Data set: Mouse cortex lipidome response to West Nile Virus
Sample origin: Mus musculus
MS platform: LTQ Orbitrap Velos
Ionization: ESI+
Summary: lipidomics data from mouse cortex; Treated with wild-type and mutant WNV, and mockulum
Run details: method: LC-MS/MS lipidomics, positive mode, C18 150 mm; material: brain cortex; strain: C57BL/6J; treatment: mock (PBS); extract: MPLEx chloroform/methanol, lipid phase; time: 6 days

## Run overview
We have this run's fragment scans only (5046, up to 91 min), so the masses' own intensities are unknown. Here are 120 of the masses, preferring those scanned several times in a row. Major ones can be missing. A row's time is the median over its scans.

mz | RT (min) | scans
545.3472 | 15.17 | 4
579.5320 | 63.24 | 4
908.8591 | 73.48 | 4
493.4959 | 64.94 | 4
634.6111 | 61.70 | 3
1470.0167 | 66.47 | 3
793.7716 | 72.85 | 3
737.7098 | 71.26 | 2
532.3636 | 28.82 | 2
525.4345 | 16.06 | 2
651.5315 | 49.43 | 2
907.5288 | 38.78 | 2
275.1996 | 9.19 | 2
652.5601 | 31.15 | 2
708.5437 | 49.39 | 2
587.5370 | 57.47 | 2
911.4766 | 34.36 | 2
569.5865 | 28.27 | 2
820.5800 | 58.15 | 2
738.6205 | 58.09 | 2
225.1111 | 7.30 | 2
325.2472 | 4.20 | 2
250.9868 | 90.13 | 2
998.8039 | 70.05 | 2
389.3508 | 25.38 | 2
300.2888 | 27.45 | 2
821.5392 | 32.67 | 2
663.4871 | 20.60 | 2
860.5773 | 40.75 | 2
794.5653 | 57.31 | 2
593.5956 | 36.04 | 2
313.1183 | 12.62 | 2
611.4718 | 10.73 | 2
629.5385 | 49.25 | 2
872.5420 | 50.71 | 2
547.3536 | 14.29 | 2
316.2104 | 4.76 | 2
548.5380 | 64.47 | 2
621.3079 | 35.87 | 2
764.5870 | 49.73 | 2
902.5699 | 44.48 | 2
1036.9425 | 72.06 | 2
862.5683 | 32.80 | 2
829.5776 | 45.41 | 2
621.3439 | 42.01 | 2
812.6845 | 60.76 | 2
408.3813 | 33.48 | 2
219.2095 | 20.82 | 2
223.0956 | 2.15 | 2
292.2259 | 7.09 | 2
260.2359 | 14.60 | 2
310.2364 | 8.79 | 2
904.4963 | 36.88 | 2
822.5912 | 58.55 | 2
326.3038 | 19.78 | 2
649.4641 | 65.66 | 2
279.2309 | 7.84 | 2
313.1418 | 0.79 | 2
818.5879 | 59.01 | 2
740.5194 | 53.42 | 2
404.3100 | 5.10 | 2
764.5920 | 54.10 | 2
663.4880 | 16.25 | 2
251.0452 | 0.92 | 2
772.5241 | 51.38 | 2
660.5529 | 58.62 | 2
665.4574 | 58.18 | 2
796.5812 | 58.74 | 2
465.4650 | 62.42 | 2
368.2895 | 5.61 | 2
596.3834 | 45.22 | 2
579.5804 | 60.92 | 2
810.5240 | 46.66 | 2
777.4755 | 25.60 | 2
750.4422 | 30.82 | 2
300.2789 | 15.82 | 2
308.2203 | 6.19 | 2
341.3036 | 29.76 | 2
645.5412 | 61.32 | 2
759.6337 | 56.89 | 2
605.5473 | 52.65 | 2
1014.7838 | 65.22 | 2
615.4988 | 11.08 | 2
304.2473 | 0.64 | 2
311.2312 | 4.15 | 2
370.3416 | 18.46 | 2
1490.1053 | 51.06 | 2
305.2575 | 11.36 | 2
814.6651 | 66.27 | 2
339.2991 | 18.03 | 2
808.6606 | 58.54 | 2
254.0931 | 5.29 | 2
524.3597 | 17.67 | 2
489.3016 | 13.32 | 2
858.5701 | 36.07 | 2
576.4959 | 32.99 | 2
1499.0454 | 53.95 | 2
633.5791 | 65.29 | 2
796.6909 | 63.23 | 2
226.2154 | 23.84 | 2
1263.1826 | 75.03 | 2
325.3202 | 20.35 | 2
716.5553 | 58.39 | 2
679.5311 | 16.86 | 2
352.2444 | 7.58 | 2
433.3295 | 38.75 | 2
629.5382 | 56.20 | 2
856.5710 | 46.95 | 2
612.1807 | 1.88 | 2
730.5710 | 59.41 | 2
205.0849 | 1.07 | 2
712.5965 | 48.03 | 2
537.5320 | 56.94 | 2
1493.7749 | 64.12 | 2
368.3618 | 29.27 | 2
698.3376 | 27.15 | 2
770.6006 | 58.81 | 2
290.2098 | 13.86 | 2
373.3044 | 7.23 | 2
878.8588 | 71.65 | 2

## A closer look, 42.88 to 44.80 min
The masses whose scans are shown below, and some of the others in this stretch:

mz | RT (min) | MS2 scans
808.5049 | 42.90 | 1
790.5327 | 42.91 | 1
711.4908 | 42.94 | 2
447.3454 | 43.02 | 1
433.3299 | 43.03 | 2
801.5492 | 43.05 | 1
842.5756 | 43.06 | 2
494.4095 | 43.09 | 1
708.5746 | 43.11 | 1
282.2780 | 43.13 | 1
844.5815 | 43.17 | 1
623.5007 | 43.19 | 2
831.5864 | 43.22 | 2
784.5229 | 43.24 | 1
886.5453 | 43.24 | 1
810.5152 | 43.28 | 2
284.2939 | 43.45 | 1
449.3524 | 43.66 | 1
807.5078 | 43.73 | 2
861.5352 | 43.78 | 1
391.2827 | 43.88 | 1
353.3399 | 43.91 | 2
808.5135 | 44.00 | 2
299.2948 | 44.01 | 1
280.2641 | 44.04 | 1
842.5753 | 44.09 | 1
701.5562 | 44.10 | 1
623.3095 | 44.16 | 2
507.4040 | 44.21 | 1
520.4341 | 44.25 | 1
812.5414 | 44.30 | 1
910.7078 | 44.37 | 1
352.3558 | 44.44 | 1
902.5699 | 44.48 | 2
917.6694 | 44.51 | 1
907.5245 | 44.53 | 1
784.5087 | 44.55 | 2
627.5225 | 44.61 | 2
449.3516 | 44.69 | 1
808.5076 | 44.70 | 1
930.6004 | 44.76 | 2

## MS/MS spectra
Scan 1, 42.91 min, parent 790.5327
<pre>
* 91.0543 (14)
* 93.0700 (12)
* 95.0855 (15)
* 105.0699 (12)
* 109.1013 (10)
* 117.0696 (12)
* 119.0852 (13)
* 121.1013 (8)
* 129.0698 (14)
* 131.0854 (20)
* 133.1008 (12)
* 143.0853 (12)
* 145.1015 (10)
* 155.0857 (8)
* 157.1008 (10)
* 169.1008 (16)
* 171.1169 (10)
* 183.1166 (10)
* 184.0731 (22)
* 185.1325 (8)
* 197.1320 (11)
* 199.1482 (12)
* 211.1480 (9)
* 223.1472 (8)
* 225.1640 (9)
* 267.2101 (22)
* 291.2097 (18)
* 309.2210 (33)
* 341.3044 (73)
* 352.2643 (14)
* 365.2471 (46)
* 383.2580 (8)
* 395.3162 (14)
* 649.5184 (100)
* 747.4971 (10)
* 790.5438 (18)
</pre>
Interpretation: Best ion formula, uncertain: C45H77NO8P+. Estimated probability 0.86.
Annotated peaks:
m/z 790.5438 C45H77NO8P+ precursor
m/z 747.4971 C43H72O8P+
m/z 649.5184 C43H69O4+
m/z 395.3162 C24H43O4+
m/z 383.2580 C25H35O3+
m/z 365.2471 C25H33O2+
m/z 352.2643 C24H34NO+
m/z 341.3044 C21H41O3+
m/z 309.2210 C22H29O+
m/z 291.2097 C22H27+
m/z 267.2101 C20H27+
m/z 225.1640 C17H21+
m/z 223.1472 C17H19+
m/z 211.1480 C16H19+
m/z 199.1482 C15H19+
m/z 197.1320 C15H17+
m/z 185.1325 C14H17+
m/z 184.0731 C5H15NO4P+
m/z 183.1166 C14H15+
m/z 171.1169 C13H15+
m/z 169.1008 C13H13+
m/z 157.1008 C12H13+
m/z 155.0857 C12H11+
m/z 145.1015 C11H13+
m/z 143.0853 C11H11+
m/z 133.1008 C10H13+
m/z 131.0854 C10H11+
m/z 129.0698 C10H9+
m/z 121.1013 C9H13+
m/z 119.0852 C9H11+
m/z 117.0696 C9H9+
m/z 109.1013 C8H13+
m/z 105.0699 C8H9+
m/z 95.0855 C7H11+
m/z 93.0700 C7H9+
m/z 91.0543 C7H7+

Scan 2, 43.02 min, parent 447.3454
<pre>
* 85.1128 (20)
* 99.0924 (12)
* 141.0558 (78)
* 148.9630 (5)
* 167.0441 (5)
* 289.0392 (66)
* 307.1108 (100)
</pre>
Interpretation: Best ion formula, uncertain: C28H47O4+. This scan alone may not settle the call. Some main peaks are unassigned, so the spectrum may be mixed.

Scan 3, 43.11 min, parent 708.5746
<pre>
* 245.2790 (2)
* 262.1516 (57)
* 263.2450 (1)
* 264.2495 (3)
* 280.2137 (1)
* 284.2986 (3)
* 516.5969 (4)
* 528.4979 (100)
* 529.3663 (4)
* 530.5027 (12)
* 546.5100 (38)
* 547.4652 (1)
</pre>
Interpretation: A weak lead: HexCer 36:2;O2, C42H79NO8, [M+H-H2O]+. This scan alone may not settle the call. Estimated probability 0.70.
Annotated peaks:
m/z 546.5100 C32H68NO5+
m/z 528.4979 C32H66NO4+

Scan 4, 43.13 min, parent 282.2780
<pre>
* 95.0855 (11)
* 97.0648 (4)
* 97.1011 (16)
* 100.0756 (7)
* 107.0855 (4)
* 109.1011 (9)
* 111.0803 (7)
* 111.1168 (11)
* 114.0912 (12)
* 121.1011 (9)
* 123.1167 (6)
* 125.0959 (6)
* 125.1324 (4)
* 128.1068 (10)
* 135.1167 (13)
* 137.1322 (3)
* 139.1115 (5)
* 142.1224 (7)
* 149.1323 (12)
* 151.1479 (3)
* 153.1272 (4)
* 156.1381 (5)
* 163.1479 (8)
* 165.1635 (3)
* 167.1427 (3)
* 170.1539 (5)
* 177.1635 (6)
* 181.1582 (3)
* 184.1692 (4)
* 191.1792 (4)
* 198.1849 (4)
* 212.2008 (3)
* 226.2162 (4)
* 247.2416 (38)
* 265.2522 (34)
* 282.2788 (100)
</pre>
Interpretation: A weak lead: FA 18:1 amide, C18H35NO, [M+H]+. Estimated probability 0.53.
Annotated peaks:
m/z 282.2788 C18H36NO+ precursor
m/z 265.2522 C18H33O+
m/z 247.2416 C18H31+
m/z 226.2162 C14H28NO+
m/z 212.2008 C13H26NO+
m/z 198.1849 C12H24NO+
m/z 184.1692 C11H22NO+
m/z 181.1582 C12H21O+
m/z 170.1539 C10H20NO+
m/z 167.1427 C11H19O+
m/z 165.1635 C12H21+
m/z 156.1381 C9H18NO+
m/z 153.1272 C10H17O+
m/z 151.1479 C11H19+
m/z 149.1323 C11H17+
m/z 142.1224 C8H16NO+
m/z 139.1115 C9H15O+
m/z 137.1322 C10H17+
m/z 135.1167 C10H15+
m/z 128.1068 C7H14NO+
m/z 125.1324 C9H17+
m/z 125.0959 C8H13O+
m/z 123.1167 C9H15+
m/z 121.1011 C9H13+
m/z 114.0912 C6H12NO+
m/z 111.1168 C8H15+
m/z 111.0803 C7H11O+
m/z 109.1011 C8H13+
m/z 107.0855 C8H11+
m/z 100.0756 C5H10NO+
m/z 97.1011 C7H13+
m/z 97.0648 C6H9O+
m/z 95.0855 C7H11+

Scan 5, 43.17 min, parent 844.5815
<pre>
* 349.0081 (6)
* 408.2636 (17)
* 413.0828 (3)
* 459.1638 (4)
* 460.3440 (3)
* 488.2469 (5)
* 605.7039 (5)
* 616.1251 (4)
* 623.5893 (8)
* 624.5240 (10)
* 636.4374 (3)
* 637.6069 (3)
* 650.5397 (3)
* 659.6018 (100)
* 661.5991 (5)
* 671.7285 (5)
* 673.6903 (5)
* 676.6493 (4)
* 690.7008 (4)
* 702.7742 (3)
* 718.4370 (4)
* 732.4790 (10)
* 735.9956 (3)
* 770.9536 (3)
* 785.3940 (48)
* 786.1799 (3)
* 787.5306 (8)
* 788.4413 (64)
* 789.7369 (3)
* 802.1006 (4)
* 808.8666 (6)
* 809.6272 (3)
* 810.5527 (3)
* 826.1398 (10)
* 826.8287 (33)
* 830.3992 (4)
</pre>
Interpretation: A weak lead: PE 44:8, C49H82NO8P, [M+H]+.

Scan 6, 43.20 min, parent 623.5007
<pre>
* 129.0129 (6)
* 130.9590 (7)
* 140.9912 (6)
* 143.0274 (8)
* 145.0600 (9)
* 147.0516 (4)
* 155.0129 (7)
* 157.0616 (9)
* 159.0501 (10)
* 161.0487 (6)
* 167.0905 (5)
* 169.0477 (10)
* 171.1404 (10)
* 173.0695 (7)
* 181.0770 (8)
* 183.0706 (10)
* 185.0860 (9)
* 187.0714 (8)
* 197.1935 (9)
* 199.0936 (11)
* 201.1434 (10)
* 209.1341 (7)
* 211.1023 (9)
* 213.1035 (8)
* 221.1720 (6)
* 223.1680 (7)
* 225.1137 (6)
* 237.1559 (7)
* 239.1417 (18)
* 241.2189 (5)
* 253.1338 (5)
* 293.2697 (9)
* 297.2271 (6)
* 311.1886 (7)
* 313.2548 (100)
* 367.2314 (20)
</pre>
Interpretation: The ion is C41H67O4+. This scan alone may not settle the call.

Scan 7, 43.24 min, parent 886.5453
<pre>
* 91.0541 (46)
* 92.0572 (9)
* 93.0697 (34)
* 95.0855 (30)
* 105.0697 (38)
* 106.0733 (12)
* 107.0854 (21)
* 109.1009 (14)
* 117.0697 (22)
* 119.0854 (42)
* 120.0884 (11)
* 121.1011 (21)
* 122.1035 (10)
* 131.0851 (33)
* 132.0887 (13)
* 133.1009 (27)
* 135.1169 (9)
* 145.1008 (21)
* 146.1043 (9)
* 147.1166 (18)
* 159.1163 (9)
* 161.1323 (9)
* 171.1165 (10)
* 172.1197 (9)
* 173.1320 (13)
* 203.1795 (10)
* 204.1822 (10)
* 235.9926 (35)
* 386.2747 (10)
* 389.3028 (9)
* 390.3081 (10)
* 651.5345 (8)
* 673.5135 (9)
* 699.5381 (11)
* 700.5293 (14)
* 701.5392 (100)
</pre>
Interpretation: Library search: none. Formula: undetermined. Low-mass fragments fit 173.1320 C13H17+, 171.1165 C13H15+, 161.1323 C12H17+, 159.1163 C12H15+, 147.1166 C11H15+, 145.1008 C11H13+, 135.1169 C10H15+, 133.1009 C10H13+, 131.0851 C10H11+, 121.1011 C9H13+, 119.0854 C9H11+, 117.0697 C9H9+, 109.1009 C8H13+, 107.0854 C8H11+, 105.0697 C8H9+, 95.0855 C7H11+, 93.0697 C7H9+, 91.0541 C7H7+.

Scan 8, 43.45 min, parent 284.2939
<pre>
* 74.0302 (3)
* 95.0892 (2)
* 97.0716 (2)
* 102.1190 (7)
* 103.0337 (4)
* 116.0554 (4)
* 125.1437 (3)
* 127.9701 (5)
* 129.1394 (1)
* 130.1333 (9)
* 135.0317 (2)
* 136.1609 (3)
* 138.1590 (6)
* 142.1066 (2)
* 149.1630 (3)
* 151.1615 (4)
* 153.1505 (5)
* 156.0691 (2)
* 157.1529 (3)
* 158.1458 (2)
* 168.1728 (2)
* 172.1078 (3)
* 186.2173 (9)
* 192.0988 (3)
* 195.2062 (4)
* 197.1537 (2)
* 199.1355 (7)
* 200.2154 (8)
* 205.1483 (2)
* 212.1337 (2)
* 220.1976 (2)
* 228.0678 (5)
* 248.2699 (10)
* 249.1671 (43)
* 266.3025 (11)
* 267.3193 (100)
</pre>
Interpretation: Best ion formula, uncertain: C18H38NO+.

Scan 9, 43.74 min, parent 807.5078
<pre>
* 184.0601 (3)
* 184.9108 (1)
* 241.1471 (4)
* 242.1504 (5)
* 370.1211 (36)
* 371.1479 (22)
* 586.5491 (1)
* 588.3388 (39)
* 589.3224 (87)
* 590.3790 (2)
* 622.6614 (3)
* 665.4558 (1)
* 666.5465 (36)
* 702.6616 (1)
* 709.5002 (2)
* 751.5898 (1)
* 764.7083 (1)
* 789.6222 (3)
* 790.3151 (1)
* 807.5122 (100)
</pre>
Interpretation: Best ion formula, uncertain: C48H69N3NaO6+. The selected precursor is its M+1 isotope peak. Estimated probability 0.55.

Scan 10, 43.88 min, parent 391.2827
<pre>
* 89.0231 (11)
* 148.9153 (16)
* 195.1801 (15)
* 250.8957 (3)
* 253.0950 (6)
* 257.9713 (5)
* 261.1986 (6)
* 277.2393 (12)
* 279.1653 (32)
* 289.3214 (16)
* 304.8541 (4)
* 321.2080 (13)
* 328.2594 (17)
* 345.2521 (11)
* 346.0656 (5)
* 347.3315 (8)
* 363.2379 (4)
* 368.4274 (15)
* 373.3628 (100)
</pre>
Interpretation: Best ion formula, uncertain: C24H39O4+. This scan alone may not settle the call. Some main peaks are unassigned, so the spectrum may be mixed.

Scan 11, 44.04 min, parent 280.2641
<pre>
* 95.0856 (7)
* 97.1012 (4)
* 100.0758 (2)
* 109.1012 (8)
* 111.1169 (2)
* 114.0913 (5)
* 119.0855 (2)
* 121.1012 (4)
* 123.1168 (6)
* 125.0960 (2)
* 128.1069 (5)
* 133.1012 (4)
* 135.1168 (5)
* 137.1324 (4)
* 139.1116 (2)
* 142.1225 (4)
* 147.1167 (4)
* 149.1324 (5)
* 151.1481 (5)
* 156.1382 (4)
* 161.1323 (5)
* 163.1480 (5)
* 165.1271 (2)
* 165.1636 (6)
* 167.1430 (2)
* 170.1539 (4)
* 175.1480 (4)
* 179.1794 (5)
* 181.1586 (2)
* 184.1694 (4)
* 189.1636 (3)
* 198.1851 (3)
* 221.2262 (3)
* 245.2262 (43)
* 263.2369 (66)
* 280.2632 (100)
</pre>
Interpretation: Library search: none. Formula: undetermined. Low-mass fragments fit 170.1539 C10H20NO+, 165.1636 C12H21+, 163.1480 C12H19+, 156.1382 C9H18NO+, 151.1481 C11H19+, 149.1324 C11H17+, 142.1225 C8H16NO+, 137.1324 C10H17+, 135.1168 C10H15+, 128.1069 C7H14NO+, 123.1168 C9H15+, 121.1012 C9H13+, 114.0913 C6H12NO+, 109.1012 C8H13+, 97.1012 C7H13+, 95.0856 C7H11+.

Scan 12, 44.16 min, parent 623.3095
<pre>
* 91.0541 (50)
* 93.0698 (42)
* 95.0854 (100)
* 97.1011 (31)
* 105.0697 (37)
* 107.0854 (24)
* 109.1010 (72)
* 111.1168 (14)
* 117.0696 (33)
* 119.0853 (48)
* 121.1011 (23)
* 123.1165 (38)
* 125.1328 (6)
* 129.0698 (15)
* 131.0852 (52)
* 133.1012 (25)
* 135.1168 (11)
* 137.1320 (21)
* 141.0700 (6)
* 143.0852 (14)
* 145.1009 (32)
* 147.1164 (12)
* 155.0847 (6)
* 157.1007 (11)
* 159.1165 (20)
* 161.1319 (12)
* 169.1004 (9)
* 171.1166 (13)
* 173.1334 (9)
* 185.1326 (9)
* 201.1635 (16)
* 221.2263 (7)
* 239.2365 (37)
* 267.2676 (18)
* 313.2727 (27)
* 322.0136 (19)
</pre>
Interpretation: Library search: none. Tentative formulas, best first: C25H51O17+, score 0.53. The first would be C25H50O17 as [M+H]+. Under C25H51O17+: assigned ions: 313.2727 C19H37O3+, 267.2676 C18H35O+, 239.2365 C16H31O+, 221.2263 C16H29+, 201.1635 C15H21+, 185.1326 C14H17+, 171.1166 C13H15+, 169.1004 C13H13+, 161.1319 C12H17+, 159.1165 C12H15+, 157.1007 C12H13+, 155.0847 C12H11+, 147.1164 C11H15+, 145.1009 C11H13+, 143.0852 C11H11+, 141.0700 C11H9+, 137.1320 C10H17+, 135.1168 C10H15+, 133.1012 C10H13+, 131.0852 C10H11+, 129.0698 C10H9+, 125.1328 C9H17+, 123.1165 C9H15+, 121.1011 C9H13+, 119.0853 C9H11+, 117.0696 C9H9+, 111.1168 C8H15+, 109.1010 C8H13+, 107.0854 C8H11+, 105.0697 C8H9+, 97.1011 C7H13+, 95.0854 C7H11+, 93.0698 C7H9+, 91.0541 C7H7+.

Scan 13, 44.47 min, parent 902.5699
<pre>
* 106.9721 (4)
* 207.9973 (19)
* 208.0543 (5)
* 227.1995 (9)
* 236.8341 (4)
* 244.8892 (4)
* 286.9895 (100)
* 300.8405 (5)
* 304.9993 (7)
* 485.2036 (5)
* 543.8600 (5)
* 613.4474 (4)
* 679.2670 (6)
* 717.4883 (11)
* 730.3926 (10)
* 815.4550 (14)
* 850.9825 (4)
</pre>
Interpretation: Likely the lipid PI 38:5 (C47H81O13P, [M+NH4]+). Another ion of the same compound would help confirm this. Estimated probability 0.84.
Annotated peaks:
m/z 730.3926 C36H61NO12P+
m/z 717.4883 C35H74O12P+
m/z 613.4474 C38H61O6+
m/z 227.1995 C14H27O2+

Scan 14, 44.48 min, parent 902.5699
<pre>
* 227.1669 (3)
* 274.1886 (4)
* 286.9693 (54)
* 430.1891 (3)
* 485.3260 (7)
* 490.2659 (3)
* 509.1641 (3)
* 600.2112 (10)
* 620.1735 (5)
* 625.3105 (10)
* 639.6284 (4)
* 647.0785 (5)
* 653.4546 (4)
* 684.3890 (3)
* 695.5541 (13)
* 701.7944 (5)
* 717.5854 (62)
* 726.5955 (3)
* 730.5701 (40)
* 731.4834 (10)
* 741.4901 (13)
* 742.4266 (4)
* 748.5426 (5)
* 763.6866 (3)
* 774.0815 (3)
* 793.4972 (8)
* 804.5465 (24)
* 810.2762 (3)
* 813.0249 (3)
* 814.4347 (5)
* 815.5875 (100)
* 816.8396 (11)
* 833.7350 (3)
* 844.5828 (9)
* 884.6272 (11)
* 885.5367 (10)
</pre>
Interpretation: The ion is C47H85NO13P+. Another ion of the same compound would help confirm this.

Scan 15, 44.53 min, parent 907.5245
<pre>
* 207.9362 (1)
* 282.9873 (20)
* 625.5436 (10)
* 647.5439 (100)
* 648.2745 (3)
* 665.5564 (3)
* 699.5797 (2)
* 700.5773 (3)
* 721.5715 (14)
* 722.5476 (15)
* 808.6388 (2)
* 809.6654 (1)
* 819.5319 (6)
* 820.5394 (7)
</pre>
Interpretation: Elutes with scan 13, and the two masses fit one molecule, C47H81O13P, as [M+NH4]+ there and [M+Na]+ here. That would make the ion C47H81NaO13P+.
Annotated peaks:
m/z 721.5715 C45H78NaO5+
m/z 647.5439 C37H75O8+

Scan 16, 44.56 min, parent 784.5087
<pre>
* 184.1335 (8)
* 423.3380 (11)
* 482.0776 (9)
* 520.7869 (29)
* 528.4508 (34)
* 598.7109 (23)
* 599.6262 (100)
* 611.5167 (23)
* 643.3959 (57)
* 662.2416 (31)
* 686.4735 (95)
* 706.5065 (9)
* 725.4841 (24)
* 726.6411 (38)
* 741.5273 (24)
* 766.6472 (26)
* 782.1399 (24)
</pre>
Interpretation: Best ion formula, uncertain: C42H75NO10P+.

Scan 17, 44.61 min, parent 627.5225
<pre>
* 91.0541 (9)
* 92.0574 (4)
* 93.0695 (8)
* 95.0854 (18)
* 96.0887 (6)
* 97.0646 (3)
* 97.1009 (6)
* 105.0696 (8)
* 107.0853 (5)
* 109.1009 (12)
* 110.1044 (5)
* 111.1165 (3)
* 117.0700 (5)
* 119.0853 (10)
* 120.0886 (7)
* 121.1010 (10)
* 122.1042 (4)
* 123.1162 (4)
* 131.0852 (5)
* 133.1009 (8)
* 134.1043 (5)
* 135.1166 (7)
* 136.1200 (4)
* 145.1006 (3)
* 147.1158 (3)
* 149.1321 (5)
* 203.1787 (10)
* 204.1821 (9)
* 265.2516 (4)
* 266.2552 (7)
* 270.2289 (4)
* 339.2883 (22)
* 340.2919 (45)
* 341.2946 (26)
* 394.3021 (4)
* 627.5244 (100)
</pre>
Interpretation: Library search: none. Formula: undetermined. Low-mass fragments fit 149.1321 C11H17+, 145.1006 C11H13+, 135.1166 C10H15+, 133.1009 C10H13+, 131.0852 C10H11+, 123.1162 C9H15+, 121.1010 C9H13+, 119.0853 C9H11+, 117.0700 C9H9+, 111.1165 C8H15+, 109.1009 C8H13+, 107.0853 C8H11+, 105.0696 C8H9+, 97.1009 C7H13+, 97.0646 C6H9O+, 95.0854 C7H11+, 93.0695 C7H9+, 91.0541 C7H7+.

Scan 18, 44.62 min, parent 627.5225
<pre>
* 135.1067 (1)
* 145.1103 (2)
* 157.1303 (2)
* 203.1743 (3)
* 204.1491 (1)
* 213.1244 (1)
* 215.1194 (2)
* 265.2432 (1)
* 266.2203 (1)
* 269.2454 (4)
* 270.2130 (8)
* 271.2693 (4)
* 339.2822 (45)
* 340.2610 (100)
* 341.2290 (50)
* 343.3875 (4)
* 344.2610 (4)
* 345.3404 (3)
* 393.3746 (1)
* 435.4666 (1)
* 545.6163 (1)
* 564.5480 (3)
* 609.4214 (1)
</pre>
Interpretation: Best ion formula, uncertain: C41H69O4+.

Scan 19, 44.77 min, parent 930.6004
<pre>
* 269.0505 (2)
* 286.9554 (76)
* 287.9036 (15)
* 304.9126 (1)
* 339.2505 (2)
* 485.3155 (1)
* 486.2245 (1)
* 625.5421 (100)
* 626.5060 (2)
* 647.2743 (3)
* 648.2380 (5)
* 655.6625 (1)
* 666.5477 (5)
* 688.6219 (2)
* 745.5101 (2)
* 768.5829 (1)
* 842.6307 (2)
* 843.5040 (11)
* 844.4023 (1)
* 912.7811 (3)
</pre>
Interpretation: Best ion formula, uncertain: C49H89NO13P+. This scan alone may not settle the call. Estimated probability 0.70.
Annotated peaks:
m/z 843.5040 C44H76O13P+

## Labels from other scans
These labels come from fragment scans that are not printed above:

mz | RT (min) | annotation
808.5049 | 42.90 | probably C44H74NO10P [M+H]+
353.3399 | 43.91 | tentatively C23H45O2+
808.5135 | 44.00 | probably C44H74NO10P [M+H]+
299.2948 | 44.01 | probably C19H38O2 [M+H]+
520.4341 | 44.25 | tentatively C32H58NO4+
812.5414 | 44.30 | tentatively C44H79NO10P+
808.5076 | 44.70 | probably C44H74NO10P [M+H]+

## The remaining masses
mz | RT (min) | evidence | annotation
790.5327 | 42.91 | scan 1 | tentatively C45H77NO8P+
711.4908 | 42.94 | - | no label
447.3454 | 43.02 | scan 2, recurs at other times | tentatively C28H47O4+ (the spectrum may be mixed) (perhaps background, or a peak's tail)
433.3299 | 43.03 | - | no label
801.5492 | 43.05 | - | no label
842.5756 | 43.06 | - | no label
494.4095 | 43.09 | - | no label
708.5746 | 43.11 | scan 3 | tentatively HexCer 36:2;O2, C42H79NO8 [M+H-H2O]+
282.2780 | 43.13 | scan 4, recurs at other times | tentatively FA 18:1 amide, C18H35NO [M+H]+, usually a lab contaminant (perhaps background, or a peak's tail)
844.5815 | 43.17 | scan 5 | tentatively PE 44:8, C49H82NO8P [M+H]+
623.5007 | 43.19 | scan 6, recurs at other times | probably C41H67O4+ (perhaps background, or a peak's tail)
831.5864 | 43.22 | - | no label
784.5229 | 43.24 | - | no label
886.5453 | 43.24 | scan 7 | no label
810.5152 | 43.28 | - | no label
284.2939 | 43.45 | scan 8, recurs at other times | tentatively C18H38NO+ (perhaps background, or a peak's tail)
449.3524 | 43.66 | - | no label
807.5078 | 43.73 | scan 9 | perhaps an isotope peak of C48H69N3NaO6+
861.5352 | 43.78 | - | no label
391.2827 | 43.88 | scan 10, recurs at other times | tentatively C24H39O4+ (the spectrum may be mixed) (perhaps background, or a peak's tail)
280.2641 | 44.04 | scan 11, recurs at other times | no label (perhaps background, or a peak's tail)
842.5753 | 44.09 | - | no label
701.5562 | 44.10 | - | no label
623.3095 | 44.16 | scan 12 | no label
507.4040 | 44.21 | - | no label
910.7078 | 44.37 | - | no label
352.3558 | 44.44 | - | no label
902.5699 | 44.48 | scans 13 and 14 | likely PI 38:5, C47H81O13P [M+NH4]+
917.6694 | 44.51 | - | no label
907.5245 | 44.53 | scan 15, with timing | probably [M+Na]+ of the molecule that gives 902.5699 (likely PI 38:5)
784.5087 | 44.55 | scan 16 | tentatively C42H75NO10P+
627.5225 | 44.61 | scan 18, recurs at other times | perhaps an isotope peak of C41H69O4+ (perhaps background, or a peak's tail)
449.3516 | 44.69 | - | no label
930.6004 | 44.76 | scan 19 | tentatively C49H89NO13P+

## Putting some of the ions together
- At 44.48 min, 2 masses probably come from one molecule, likely PI 38:5 (C47H81O13P): 902.5699 [M+NH4]+ and 907.5245 [M+Na]+.